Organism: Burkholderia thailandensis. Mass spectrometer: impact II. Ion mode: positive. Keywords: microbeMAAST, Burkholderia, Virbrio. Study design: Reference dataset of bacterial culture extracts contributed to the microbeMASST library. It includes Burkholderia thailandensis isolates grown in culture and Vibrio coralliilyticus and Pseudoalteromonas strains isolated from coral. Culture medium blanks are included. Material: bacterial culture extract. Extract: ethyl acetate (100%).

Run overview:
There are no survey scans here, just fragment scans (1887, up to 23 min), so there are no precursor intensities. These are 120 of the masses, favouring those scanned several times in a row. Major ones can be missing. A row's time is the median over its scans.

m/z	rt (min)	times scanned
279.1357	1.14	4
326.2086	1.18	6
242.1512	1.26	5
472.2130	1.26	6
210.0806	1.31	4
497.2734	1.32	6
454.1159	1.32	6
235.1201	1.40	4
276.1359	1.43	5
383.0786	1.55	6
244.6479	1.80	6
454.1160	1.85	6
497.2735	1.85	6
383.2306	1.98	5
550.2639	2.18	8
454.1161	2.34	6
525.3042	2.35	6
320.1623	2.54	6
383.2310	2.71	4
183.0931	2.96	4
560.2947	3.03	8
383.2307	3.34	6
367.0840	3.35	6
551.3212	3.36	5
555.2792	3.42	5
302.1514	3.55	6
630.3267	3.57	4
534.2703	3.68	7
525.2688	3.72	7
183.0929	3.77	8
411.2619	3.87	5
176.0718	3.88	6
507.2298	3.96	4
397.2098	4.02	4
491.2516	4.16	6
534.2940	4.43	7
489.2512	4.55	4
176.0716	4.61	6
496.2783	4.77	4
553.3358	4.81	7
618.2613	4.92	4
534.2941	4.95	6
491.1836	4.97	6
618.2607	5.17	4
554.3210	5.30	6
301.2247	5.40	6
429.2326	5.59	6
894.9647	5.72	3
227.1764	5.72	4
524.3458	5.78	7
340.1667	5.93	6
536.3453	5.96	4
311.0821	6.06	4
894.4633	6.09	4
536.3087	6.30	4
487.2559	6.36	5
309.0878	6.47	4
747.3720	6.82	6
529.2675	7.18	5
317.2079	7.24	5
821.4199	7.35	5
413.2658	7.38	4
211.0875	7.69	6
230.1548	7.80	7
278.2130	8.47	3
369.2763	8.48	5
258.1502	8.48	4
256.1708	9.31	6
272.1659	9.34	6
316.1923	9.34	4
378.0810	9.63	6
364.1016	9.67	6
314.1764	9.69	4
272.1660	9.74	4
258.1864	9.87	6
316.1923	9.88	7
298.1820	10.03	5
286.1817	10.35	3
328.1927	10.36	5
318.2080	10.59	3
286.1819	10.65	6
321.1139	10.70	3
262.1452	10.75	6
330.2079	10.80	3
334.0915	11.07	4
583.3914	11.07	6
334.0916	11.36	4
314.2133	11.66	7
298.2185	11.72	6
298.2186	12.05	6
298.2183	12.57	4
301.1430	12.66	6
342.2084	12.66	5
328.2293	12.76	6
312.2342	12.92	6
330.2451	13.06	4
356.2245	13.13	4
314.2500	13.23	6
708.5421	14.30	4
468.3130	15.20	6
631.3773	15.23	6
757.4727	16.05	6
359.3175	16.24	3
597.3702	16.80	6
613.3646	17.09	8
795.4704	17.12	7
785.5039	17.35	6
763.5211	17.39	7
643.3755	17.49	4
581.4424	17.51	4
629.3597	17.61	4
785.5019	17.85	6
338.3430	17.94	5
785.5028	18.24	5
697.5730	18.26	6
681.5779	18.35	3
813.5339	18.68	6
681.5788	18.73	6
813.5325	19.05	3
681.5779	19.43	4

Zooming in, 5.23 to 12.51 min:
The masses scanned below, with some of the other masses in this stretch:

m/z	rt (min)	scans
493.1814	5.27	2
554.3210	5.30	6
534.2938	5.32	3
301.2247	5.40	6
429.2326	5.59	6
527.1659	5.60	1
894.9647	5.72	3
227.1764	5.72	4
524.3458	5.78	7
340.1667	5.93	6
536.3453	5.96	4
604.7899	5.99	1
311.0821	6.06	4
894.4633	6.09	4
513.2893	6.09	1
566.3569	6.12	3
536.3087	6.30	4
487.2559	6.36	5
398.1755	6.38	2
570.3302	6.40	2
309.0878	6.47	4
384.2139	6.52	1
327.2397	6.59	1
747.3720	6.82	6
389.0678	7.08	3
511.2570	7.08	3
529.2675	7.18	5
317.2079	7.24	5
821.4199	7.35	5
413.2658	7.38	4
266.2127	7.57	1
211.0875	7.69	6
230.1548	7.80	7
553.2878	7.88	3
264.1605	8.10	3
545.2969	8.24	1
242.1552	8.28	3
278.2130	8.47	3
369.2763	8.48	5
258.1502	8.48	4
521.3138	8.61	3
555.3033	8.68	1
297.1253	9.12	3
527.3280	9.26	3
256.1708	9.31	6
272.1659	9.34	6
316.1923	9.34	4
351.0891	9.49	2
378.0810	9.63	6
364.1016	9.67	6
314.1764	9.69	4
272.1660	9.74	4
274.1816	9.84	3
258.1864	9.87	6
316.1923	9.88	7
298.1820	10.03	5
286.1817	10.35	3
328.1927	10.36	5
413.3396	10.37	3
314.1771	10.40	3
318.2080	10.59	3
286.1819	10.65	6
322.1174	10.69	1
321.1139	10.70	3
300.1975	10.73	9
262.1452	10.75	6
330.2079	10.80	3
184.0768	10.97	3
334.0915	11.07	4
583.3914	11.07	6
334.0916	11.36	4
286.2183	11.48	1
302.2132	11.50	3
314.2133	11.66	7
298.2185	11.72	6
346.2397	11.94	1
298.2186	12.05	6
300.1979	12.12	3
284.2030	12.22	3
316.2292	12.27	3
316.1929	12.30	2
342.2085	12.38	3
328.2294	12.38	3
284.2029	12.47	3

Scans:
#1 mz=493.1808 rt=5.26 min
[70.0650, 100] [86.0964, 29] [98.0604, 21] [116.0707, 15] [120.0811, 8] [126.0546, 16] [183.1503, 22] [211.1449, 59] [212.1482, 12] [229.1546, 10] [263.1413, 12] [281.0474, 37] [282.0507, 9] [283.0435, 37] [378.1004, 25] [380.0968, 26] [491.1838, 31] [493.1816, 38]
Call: Low-mass fragments fit 120.0811 C8H10N+, 116.0707 C5H10NO2+, 98.0604 C5H8NO+, 86.0964 C5H12N+, 70.0650 C4H8N+. Commonly read as 86.0964 (leucine or isoleucine immonium), 70.0650 (proline immonium), though other structures fit. No confident formula. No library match.

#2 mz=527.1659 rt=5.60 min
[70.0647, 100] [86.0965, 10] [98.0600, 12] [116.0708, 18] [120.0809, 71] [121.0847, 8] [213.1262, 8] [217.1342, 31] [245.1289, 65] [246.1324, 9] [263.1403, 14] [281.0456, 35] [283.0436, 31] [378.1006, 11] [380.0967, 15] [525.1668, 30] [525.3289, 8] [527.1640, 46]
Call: Low-mass fragments fit 120.0809 C8H10N+, 116.0708 C5H10NO2+, 98.0600 C5H8NO+, 86.0965 C5H12N+, 70.0647 C4H8N+. Commonly read as 120.0809 (phenylalanine immonium), 70.0647 (proline immonium), though other structures fit. No confident formula. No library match.

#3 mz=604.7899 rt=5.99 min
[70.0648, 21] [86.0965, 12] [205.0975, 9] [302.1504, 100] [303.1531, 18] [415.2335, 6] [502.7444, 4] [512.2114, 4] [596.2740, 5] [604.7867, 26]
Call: Low-mass fragments fit 86.0965 C5H12N+, 70.0648 C4H8N+. Commonly read as 70.0648 (proline immonium), though other structures fit. No confident formula. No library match.

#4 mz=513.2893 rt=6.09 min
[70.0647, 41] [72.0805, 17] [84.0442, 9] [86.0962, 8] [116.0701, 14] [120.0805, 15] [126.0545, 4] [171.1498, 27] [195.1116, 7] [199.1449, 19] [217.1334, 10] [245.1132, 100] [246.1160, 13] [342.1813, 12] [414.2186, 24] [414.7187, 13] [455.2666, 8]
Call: Low-mass fragments fit 171.1498 C9H19N2O+, 120.0805 C8H10N+, 86.0962 C5H12N+, 84.0442 C4H6NO+, 72.0805 C4H10N+, 70.0647 C4H8N+. Commonly read as 70.0647 (proline immonium), though other structures fit. No confident formula. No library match.

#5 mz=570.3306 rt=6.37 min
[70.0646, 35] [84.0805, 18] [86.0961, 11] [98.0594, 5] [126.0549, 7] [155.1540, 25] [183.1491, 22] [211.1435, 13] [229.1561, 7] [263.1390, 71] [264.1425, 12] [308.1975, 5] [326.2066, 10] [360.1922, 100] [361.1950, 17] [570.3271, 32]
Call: Ion C30H44N5O6+, likely [M+H]+ of C30H43N5O6; structure open. Likely class: Polypeptides.
Candidates for C30H43N5O6 [M+H]+, with the chance of each: 0.24 CC(C)CC(N)C(=O)N1CCCC1C(=O)N1CCCC1C(=O)N1CCCC1C(=O)NC(Cc1ccccc1)C(=O)O; 0.05 CCC(C)C(NC(=O)C1CCCN1)C(=O)N1CCCC1C(=O)N1CCCC1C(=O)NC(Cc1ccccc1)C(=O)O (in silico); 0.03 CCC(C)C(N)C(=O)N1CCCC1C(=O)N1CCCC1C(=O)N1CCCC1C(=O)NC(Cc1ccccc1)C(=O)O (in silico); 0.68 not listed
Assigned peaks: 570.3271 C30H44N5O6+ precursor; 360.1922 C19H26N3O4+; 308.1975 C16H26N3O3+; 263.1390 C14H19N2O3+; 229.1561 C11H21N2O3+; 211.1435 C9H17N5O+•; 183.1491 C10H19N2O+; 155.1540 C9H19N2+; 126.0549 C6H8NO2+; 98.0594 C5H8NO+; 86.0961 C5H12N+; 84.0805 C5H10N+; 70.0646 C4H8N+

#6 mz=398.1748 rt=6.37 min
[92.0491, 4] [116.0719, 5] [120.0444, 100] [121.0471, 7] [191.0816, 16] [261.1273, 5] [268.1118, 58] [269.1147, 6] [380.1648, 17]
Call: Ion C18H28N3O5S+, likely [M+H]+ of C18H27N3O5S; structure open.
Candidates for C18H27N3O5S [M+H]+, with the chance of each: 0.13 CC(C)(CO)C(O)C(=O)NCCC(=O)NCCSC(=O)c1ccccc1N (in silico); 0.03 CC(C)(CO)C(O)C(=O)NCCC(=O)NCCSC(=O)c1ccc(N)cc1 (in silico); 0.84 not listed
Assigned peaks: 380.1648 C18H26N3O4S+; 268.1118 C12H18N3O2S+; 261.1273 C11H21N2O3S+; 191.0816 C10H11N2O2+; 120.0444 C7H6NO+; 116.0719 C5H10NO2+; 92.0491 C6H6N+

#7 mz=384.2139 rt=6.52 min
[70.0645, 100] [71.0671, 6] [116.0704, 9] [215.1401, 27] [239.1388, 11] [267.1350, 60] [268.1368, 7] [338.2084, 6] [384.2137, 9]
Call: Ion C18H30N3O6+, likely [M+H]+ of C18H29N3O6; structure open.
Assigned peaks: 384.2137 C18H30N3O6+ precursor; 338.2084 C17H28N3O4+; 267.1350 C13H19N2O4+; 239.1388 C12H19N2O3+; 215.1401 C10H19N2O3+; 116.0704 C5H10NO2+; 70.0645 C4H8N+

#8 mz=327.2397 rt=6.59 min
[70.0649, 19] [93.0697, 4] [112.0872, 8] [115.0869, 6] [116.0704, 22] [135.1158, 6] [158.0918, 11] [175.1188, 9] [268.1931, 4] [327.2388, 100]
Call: Ion C16H31N4O3+, likely [M+H]+ of C16H30N4O3; structure open. Likely class: Carboxylic acids and derivatives.
Assigned peaks: 327.2388 C16H31N4O3+ precursor; 175.1188 C6H15N4O2+; 116.0704 C5H10NO2+; 115.0869 C5H11N2O+; 112.0872 C5H10N3+; 93.0697 C7H9+; 70.0649 C4H8N+

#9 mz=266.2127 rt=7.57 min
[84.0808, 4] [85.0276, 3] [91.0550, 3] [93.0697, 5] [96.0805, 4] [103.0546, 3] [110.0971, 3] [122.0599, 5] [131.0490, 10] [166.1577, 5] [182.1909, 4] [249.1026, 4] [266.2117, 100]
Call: The ion is C16H28NO2+.
Assigned peaks: 266.2117 C16H28NO2+ precursor; 182.1909 C12H24N+; 131.0490 C9H7O+; 122.0599 C7H8NO+; 110.0971 C7H12N+; 103.0546 C8H7+; 96.0805 C6H10N+; 93.0697 C7H9+; 91.0550 C7H7+; 84.0808 C5H10N+

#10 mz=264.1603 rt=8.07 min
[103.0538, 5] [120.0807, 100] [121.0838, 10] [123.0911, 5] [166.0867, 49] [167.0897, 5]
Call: [M+H]+ of Phe-C6:0 (C15H21NO3); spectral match. CCCCCC(=O)NC(Cc1ccccc1)C(=O)O.
Assigned peaks: 166.0867 C9H12NO2+ (*NC(Cc1ccccc1)C(=O)O); 120.0807 C8H10N+ phenylalanine immonium; 103.0538 C8H7+

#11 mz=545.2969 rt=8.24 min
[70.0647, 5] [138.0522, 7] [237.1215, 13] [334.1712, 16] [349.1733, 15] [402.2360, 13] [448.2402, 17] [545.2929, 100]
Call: Ion C26H42N4NaO7+, likely [M+Na]+ of C26H42N4O7; structure open.
Assigned peaks: 545.2929 C26H42N4NaO7+ precursor; 402.2360 C20H33N3NaO4+; 237.1215 C10H18N2NaO3+; 70.0647 C4H8N+

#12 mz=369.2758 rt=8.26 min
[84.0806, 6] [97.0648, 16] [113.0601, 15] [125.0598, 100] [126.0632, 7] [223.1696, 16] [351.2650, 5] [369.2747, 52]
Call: Ion C20H37N2O4+, likely [M+H]+ of C20H36N2O4; structure open.
Assigned peaks: 369.2747 C20H37N2O4+ precursor; 351.2650 C20H35N2O3+; 223.1696 C14H23O2+; 125.0598 C7H9O2+; 113.0601 C6H9O2+; 97.0648 C6H9O+; 84.0806 C5H10N+

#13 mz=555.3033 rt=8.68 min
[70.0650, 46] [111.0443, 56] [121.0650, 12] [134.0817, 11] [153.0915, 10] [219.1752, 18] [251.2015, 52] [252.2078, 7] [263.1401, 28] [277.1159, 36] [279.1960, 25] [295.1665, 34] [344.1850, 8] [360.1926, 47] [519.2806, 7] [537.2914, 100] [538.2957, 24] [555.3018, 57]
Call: Precursor loses H2O to 537.2914. Low-mass fragments fit 134.0817 C5H12NO3+, 121.0650 C8H9O+, 111.0443 C6H7O2+, 70.0650 C4H8N+. Commonly read as 70.0650 (proline immonium), though other structures fit. Ranked ion formulas (unconfirmed): C26H43N4O9+ 0.20; C24H44N4NaO9+ 0.15. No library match.

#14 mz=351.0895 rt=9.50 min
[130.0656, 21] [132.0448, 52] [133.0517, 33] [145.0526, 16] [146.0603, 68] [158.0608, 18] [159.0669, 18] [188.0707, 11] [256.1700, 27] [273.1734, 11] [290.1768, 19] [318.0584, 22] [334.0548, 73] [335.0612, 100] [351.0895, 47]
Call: Best ion formula, uncertain: C20H16NO3S+. What was isolated is the M+1 isotope of that ion.

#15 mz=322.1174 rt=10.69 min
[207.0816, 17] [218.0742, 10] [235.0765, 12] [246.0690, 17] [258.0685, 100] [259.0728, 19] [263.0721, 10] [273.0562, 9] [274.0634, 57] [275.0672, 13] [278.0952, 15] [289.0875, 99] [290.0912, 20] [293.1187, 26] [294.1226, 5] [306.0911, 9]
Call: Ion C20H17O4+, likely [M+H]+ of C20H16O4; structure open. What was isolated is the M+1 isotope of that ion.

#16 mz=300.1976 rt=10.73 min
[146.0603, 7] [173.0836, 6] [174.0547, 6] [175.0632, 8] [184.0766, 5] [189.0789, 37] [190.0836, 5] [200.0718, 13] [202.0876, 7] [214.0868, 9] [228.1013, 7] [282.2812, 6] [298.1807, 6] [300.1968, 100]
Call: Ion C19H26NO2+, likely [M+H]+ of C19H25NO2; structure open. Likely class: Quinolines and derivatives.
Candidates for C19H25NO2 [M+H]+, with the chance of each: 0.49 1-hydroxy-3-methyl-2-[(E)-non-2-enyl]quinolin-4-one, CCCCCCC=CCc1c(C)c(=O)c2ccccc2n1O; 0.51 not listed
Assigned peaks: 300.1968 C19H26NO2+ precursor; 214.0868 C13H12NO2+; 202.0876 C12H12NO2+; 200.0718 C12H10NO2+; 189.0789 C11H11NO2+•; 184.0766 C12H10NO+; 175.0632 C10H9NO2+•; 174.0547 C10H8NO2+; 173.0836 C11H11NO+•; 146.0603 C9H8NO+

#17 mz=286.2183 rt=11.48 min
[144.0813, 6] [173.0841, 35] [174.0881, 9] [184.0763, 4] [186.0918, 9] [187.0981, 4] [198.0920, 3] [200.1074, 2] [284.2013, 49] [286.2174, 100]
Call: The ion is C19H28NO+.

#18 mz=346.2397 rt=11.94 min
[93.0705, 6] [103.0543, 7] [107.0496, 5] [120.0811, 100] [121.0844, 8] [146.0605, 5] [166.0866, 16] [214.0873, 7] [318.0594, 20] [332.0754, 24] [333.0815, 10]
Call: Ion C21H32NO3+, likely [M+H]+ of C21H31NO3; structure open. Likely class: Carboxylic acids and derivatives.
Assigned peaks: 166.0866 C9H12NO2+; 146.0605 C9H8NO+; 120.0811 C8H10N+; 107.0496 C7H7O+; 103.0543 C8H7+; 93.0705 C7H9+

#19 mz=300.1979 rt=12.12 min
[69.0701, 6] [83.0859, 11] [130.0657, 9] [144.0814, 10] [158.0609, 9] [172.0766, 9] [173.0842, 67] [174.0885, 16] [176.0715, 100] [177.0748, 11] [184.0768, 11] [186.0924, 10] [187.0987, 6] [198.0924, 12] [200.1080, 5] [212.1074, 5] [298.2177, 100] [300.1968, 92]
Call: Ion C19H26NO2+, likely [M+H]+ of C19H25NO2; structure open. Likely class: Quinolines and derivatives.
Candidates for C19H25NO2 [M+H]+, with the chance of each: 0.48 1-hydroxy-3-methyl-2-[(E)-non-2-enyl]quinolin-4-one, CCCCCCC=CCc1c(C)c(=O)c2ccccc2n1O; 0.52 not listed
Assigned peaks: 300.1968 C19H26NO2+ precursor; 212.1074 C14H14NO+; 200.1080 C13H14NO+; 198.0924 C13H12NO+; 186.0924 C12H12NO+; 184.0768 C12H10NO+; 176.0715 C10H10NO2+; 173.0842 C11H11NO+•; 172.0766 C11H10NO+; 158.0609 C10H8NO+; 144.0814 C10H10N+; 130.0657 C9H8N+; 83.0859 C6H11+; 69.0701 C5H9+

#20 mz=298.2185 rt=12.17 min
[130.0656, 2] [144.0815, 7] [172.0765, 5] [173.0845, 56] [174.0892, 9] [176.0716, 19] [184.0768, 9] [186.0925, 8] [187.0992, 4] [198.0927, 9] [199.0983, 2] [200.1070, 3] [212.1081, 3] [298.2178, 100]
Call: Ion C20H28NO+, likely [M+H]+ of C20H27NO; structure open. Likely class: Quinolines and derivatives.
Candidates for C20H27NO [M+H]+, with the chance of each: 0.08 2-dec-2-enyl-3-methyl-1H-quinolin-4-one, CCCCCCCC=CCc1[nH]c2ccccc2c(=O)c1C (in silico); 0.07 3-ethyl-2-non-2-enyl-1H-quinolin-4-one, CCCCCCC=CCc1[nH]c2ccccc2c(=O)c1CC; 0.04 1,3-dimethyl-2-[(E)-non-2-enyl]quinolin-4-one, CCCCCCC=CCc1c(C)c(=O)c2ccccc2n1C; 0.81 not listed
Assigned peaks: 298.2178 C20H28NO+ precursor; 212.1081 C14H14NO+; 200.1070 C13H14NO+; 198.0927 C13H12NO+; 186.0925 C12H12NO+; 184.0768 C12H10NO+; 173.0845 C11H11NO+•; 172.0765 C11H10NO+; 144.0815 C10H10N+; 130.0656 C9H8N+

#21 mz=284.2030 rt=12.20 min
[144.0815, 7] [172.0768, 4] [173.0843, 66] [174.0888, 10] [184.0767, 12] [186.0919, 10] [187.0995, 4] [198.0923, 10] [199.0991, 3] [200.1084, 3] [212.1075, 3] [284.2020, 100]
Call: Ion C19H26NO+, likely [M+H]+ of C19H25NO; structure open. Likely class: Quinolines and derivatives.
Assigned peaks: 284.2020 C19H26NO+ precursor; 212.1075 C14H14NO+; 200.1084 C13H14NO+; 198.0923 C13H12NO+; 186.0919 C12H12NO+; 184.0767 C12H10NO+; 173.0843 C11H11NO+•; 172.0768 C11H10NO+; 144.0815 C10H10N+

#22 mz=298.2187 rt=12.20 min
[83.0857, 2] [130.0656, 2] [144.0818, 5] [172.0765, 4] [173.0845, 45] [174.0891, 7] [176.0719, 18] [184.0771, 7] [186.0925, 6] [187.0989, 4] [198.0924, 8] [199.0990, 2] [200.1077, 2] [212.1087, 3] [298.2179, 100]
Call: Ion C20H28NO+, likely [M+H]+ of C20H27NO; structure open. Likely class: Quinolines and derivatives.
Candidates for C20H27NO [M+H]+, with the chance of each: 0.08 2-dec-2-enyl-3-methyl-1H-quinolin-4-one, CCCCCCCC=CCc1[nH]c2ccccc2c(=O)c1C (in silico); 0.07 3-ethyl-2-non-2-enyl-1H-quinolin-4-one, CCCCCCC=CCc1[nH]c2ccccc2c(=O)c1CC; 0.04 1,3-dimethyl-2-[(E)-non-2-enyl]quinolin-4-one, CCCCCCC=CCc1c(C)c(=O)c2ccccc2n1C; 0.81 not listed
Assigned peaks: 298.2179 C20H28NO+ precursor; 200.1077 C13H14NO+; 198.0924 C13H12NO+; 186.0925 C12H12NO+; 184.0771 C12H10NO+; 173.0845 C11H11NO+•; 172.0765 C11H10NO+; 144.0818 C10H10N+; 130.0656 C9H8N+; 83.0857 C6H11+

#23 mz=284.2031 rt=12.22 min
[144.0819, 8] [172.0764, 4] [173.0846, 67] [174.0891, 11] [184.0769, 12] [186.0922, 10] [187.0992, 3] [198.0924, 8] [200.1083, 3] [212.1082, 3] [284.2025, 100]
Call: Ion C19H26NO+, likely [M+H]+ of C19H25NO; structure open. Likely class: Quinolines and derivatives.
Assigned peaks: 284.2025 C19H26NO+ precursor; 212.1082 C14H14NO+; 200.1083 C13H14NO+; 198.0924 C13H12NO+; 186.0922 C12H12NO+; 184.0769 C12H10NO+; 173.0846 C11H11NO+•; 172.0764 C11H10NO+; 144.0819 C10H10N+

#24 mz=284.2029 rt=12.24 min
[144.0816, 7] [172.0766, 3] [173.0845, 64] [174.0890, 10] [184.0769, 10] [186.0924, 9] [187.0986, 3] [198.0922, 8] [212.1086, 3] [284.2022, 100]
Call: Ion C19H26NO+, likely [M+H]+ of C19H25NO; structure open. Likely class: Quinolines and derivatives.
Assigned peaks: 284.2022 C19H26NO+ precursor; 198.0922 C13H12NO+; 186.0924 C12H12NO+; 184.0769 C12H10NO+; 173.0845 C11H11NO+•; 172.0766 C11H10NO+; 144.0816 C10H10N+

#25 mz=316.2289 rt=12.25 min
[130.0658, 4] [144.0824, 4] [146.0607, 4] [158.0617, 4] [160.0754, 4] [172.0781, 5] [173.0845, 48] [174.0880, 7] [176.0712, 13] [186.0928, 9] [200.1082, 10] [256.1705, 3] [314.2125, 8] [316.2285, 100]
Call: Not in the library, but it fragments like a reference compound (CCCCCCCCCc1c(C)c(O)c2ccccc2[n+]1[O-]) offset by +14.0157 = +CH2. So [M+H]+ of C20H29NO2. Probably one more CH2 (methylated form or homolog); the site is not known. Treat the relationship as a lead only.
Assigned peaks: 316.2285 C20H30NO2+ precursor; 256.1705 C17H22NO+; 200.1082 C13H14NO+; 186.0928 C12H12NO+; 176.0712 C10H10NO2+; 173.0845 C11H11NO+•; 160.0754 C10H10NO+; 130.0658 C9H8N+

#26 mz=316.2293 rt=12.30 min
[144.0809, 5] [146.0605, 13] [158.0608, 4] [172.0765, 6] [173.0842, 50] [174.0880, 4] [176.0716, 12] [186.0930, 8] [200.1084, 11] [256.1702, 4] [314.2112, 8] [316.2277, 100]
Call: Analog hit: a known compound | CCCCCCCCCc1c(C)c(O)c2ccccc2[n+]1[O-] | [M+H]+ | delta +14.0157 | +CH2. Formula C20H29NO2, [M+H]+. Probably one more CH2 (methylated form or homolog); the site is not known. Treat the relationship as a lead only.
Assigned peaks: 316.2277 C20H30NO2+ precursor; 256.1702 C17H22NO+; 200.1084 C13H14NO+; 176.0716 C10H10NO2+; 173.0842 C11H11NO+•; 172.0765 C11H10NO+; 158.0608 C10H8NO+; 144.0809 C10H10N+

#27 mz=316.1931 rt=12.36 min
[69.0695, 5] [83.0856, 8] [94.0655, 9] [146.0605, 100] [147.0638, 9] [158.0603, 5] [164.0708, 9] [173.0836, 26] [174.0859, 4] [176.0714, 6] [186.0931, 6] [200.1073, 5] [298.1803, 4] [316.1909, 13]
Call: Ion C19H26NO3+, likely [M+H]+ of C19H25NO3; structure open. A better scan would help confirm this.
Assigned peaks: 316.1909 C19H26NO3+ precursor; 298.1803 C19H24NO2+; 200.1073 C13H14NO+; 176.0714 C10H10NO2+; 173.0836 C11H11NO+•; 164.0708 C9H10NO2+; 158.0603 C10H8NO+; 146.0605 C9H8NO+; 94.0655 C6H8N+; 83.0856 C6H11+; 69.0695 C5H9+

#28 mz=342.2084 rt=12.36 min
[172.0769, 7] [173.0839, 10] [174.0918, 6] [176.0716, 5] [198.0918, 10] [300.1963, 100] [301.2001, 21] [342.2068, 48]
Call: The ion is C21H28NO3+. Likely class: Quinolines and derivatives.
Assigned peaks: 342.2068 C21H28NO3+ precursor; 300.1963 C19H26NO2+; 198.0918 C13H12NO+; 176.0716 C10H10NO2+; 174.0918 C11H12NO+; 172.0769 C11H10NO+

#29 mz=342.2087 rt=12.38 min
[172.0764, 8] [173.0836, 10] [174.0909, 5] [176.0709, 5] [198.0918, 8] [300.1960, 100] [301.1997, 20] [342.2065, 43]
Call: The ion is C21H28NO3+. Likely class: Quinolines and derivatives.
Assigned peaks: 342.2065 C21H28NO3+ precursor; 300.1960 C19H26NO2+; 198.0918 C13H12NO+; 176.0709 C10H10NO2+; 174.0909 C11H12NO+; 173.0836 C11H11NO+•; 172.0764 C11H10NO+

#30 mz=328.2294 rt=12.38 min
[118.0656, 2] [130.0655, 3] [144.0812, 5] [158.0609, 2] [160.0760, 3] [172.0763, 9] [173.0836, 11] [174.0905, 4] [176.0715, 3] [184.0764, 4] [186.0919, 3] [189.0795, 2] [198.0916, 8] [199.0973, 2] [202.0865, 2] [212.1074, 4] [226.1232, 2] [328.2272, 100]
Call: Best formula C21H29NO2 as [M+H]+; not identified further.
Assigned peaks: 328.2272 C21H30NO2+ precursor; 226.1232 C15H16NO+; 212.1074 C14H14NO+; 202.0865 C12H12NO2+; 198.0916 C13H12NO+; 189.0795 C11H11NO2+•; 186.0919 C12H12NO+; 184.0764 C12H10NO+; 176.0715 C10H10NO2+; 173.0836 C11H11NO+•; 172.0763 C11H10NO+; 160.0760 C10H10NO+; 158.0609 C10H8NO+; 144.0812 C10H10N+; 130.0655 C9H8N+; 118.0656 C8H8N+

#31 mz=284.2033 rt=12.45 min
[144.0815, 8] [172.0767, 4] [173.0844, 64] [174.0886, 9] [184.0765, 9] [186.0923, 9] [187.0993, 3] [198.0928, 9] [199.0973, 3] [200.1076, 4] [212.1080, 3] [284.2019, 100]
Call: Ion C19H26NO+, likely [M+H]+ of C19H25NO; structure open. Likely class: Quinolines and derivatives.
Assigned peaks: 284.2019 C19H26NO+ precursor; 212.1080 C14H14NO+; 200.1076 C13H14NO+; 186.0923 C12H12NO+; 184.0765 C12H10NO+; 173.0844 C11H11NO+•; 172.0767 C11H10NO+; 144.0815 C10H10N+

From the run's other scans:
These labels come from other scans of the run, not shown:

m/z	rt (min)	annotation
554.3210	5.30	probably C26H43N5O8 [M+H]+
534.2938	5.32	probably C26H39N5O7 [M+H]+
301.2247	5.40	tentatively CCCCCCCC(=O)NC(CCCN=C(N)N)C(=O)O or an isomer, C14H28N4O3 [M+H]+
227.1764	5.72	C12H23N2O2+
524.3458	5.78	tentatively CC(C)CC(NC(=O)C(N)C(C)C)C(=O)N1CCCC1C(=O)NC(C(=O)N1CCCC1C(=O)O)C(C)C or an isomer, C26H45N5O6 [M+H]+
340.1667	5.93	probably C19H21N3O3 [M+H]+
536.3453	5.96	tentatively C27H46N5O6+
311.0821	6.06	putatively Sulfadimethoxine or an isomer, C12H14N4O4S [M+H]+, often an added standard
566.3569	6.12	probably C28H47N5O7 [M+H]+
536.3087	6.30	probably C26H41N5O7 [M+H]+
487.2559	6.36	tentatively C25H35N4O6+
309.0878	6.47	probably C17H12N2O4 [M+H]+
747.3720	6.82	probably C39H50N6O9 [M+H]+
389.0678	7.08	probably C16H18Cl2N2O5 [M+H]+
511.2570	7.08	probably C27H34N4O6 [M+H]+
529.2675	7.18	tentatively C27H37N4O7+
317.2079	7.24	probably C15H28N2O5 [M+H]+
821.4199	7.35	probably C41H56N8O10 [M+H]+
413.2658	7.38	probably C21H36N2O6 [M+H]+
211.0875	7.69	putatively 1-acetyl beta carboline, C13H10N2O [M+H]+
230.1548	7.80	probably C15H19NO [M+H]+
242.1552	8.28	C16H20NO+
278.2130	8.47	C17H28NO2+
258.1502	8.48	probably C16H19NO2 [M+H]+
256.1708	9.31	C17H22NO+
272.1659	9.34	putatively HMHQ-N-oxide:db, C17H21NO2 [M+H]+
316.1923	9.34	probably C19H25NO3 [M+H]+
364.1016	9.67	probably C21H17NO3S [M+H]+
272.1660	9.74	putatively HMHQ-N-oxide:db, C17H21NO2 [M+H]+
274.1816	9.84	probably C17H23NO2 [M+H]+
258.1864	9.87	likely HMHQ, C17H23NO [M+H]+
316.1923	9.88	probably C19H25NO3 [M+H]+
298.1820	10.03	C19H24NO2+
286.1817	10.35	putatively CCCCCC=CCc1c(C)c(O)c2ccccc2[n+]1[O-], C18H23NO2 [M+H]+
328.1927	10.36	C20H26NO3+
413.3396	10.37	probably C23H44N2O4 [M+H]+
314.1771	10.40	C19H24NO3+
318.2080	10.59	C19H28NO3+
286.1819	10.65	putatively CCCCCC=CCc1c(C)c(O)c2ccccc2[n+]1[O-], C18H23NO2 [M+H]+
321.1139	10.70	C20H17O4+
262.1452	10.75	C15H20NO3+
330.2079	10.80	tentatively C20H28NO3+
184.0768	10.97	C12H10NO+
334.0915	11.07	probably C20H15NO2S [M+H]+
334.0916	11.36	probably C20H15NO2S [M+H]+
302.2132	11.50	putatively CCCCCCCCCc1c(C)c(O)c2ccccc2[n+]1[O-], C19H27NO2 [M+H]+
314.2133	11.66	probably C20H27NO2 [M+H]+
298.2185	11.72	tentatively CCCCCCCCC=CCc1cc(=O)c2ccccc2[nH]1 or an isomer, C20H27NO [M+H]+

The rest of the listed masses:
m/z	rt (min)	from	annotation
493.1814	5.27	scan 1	unlabelled
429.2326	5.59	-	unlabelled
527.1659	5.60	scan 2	unlabelled
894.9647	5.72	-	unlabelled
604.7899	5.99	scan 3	unlabelled
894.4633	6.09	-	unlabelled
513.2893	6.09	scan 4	unlabelled
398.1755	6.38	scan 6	probably C18H27N3O5S [M+H]+
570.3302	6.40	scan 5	probably C30H43N5O6 [M+H]+
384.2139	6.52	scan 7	probably C18H29N3O6 [M+H]+
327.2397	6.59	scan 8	probably C16H30N4O3 [M+H]+
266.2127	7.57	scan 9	C16H28NO2+
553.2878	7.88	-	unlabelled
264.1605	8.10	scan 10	putatively Phe-C6:0, C15H21NO3 [M+H]+
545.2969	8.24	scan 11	probably C26H42N4O7 [M+Na]+
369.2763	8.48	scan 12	probably C20H36N2O4 [M+H]+
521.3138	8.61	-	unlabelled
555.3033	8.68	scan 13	unlabelled
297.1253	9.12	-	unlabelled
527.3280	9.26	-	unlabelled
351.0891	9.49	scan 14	perhaps an isotope peak of C20H16NO3S+
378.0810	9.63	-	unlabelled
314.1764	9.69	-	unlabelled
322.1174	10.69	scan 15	perhaps an isotope peak of C20H17O4+
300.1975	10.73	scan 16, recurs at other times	probably C19H25NO2 [M+H]+ (perhaps background, or a peak's tail)
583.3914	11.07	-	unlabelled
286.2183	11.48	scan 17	probably C19H28NO+
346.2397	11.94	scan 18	probably C21H31NO3 [M+H]+
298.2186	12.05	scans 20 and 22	probably C20H27NO [M+H]+
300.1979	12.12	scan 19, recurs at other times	probably C19H25NO2 [M+H]+ (perhaps background, or a peak's tail)
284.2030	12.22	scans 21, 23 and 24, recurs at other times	probably C19H25NO [M+H]+ (perhaps background, or a peak's tail)
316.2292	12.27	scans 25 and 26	probably C20H29NO2 [M+H]+
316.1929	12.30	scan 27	probably C19H25NO3 [M+H]+
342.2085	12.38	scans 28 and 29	C21H28NO3+
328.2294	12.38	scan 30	probably C21H29NO2 [M+H]+
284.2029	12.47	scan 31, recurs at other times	probably C19H25NO [M+H]+ (perhaps background, or a peak's tail)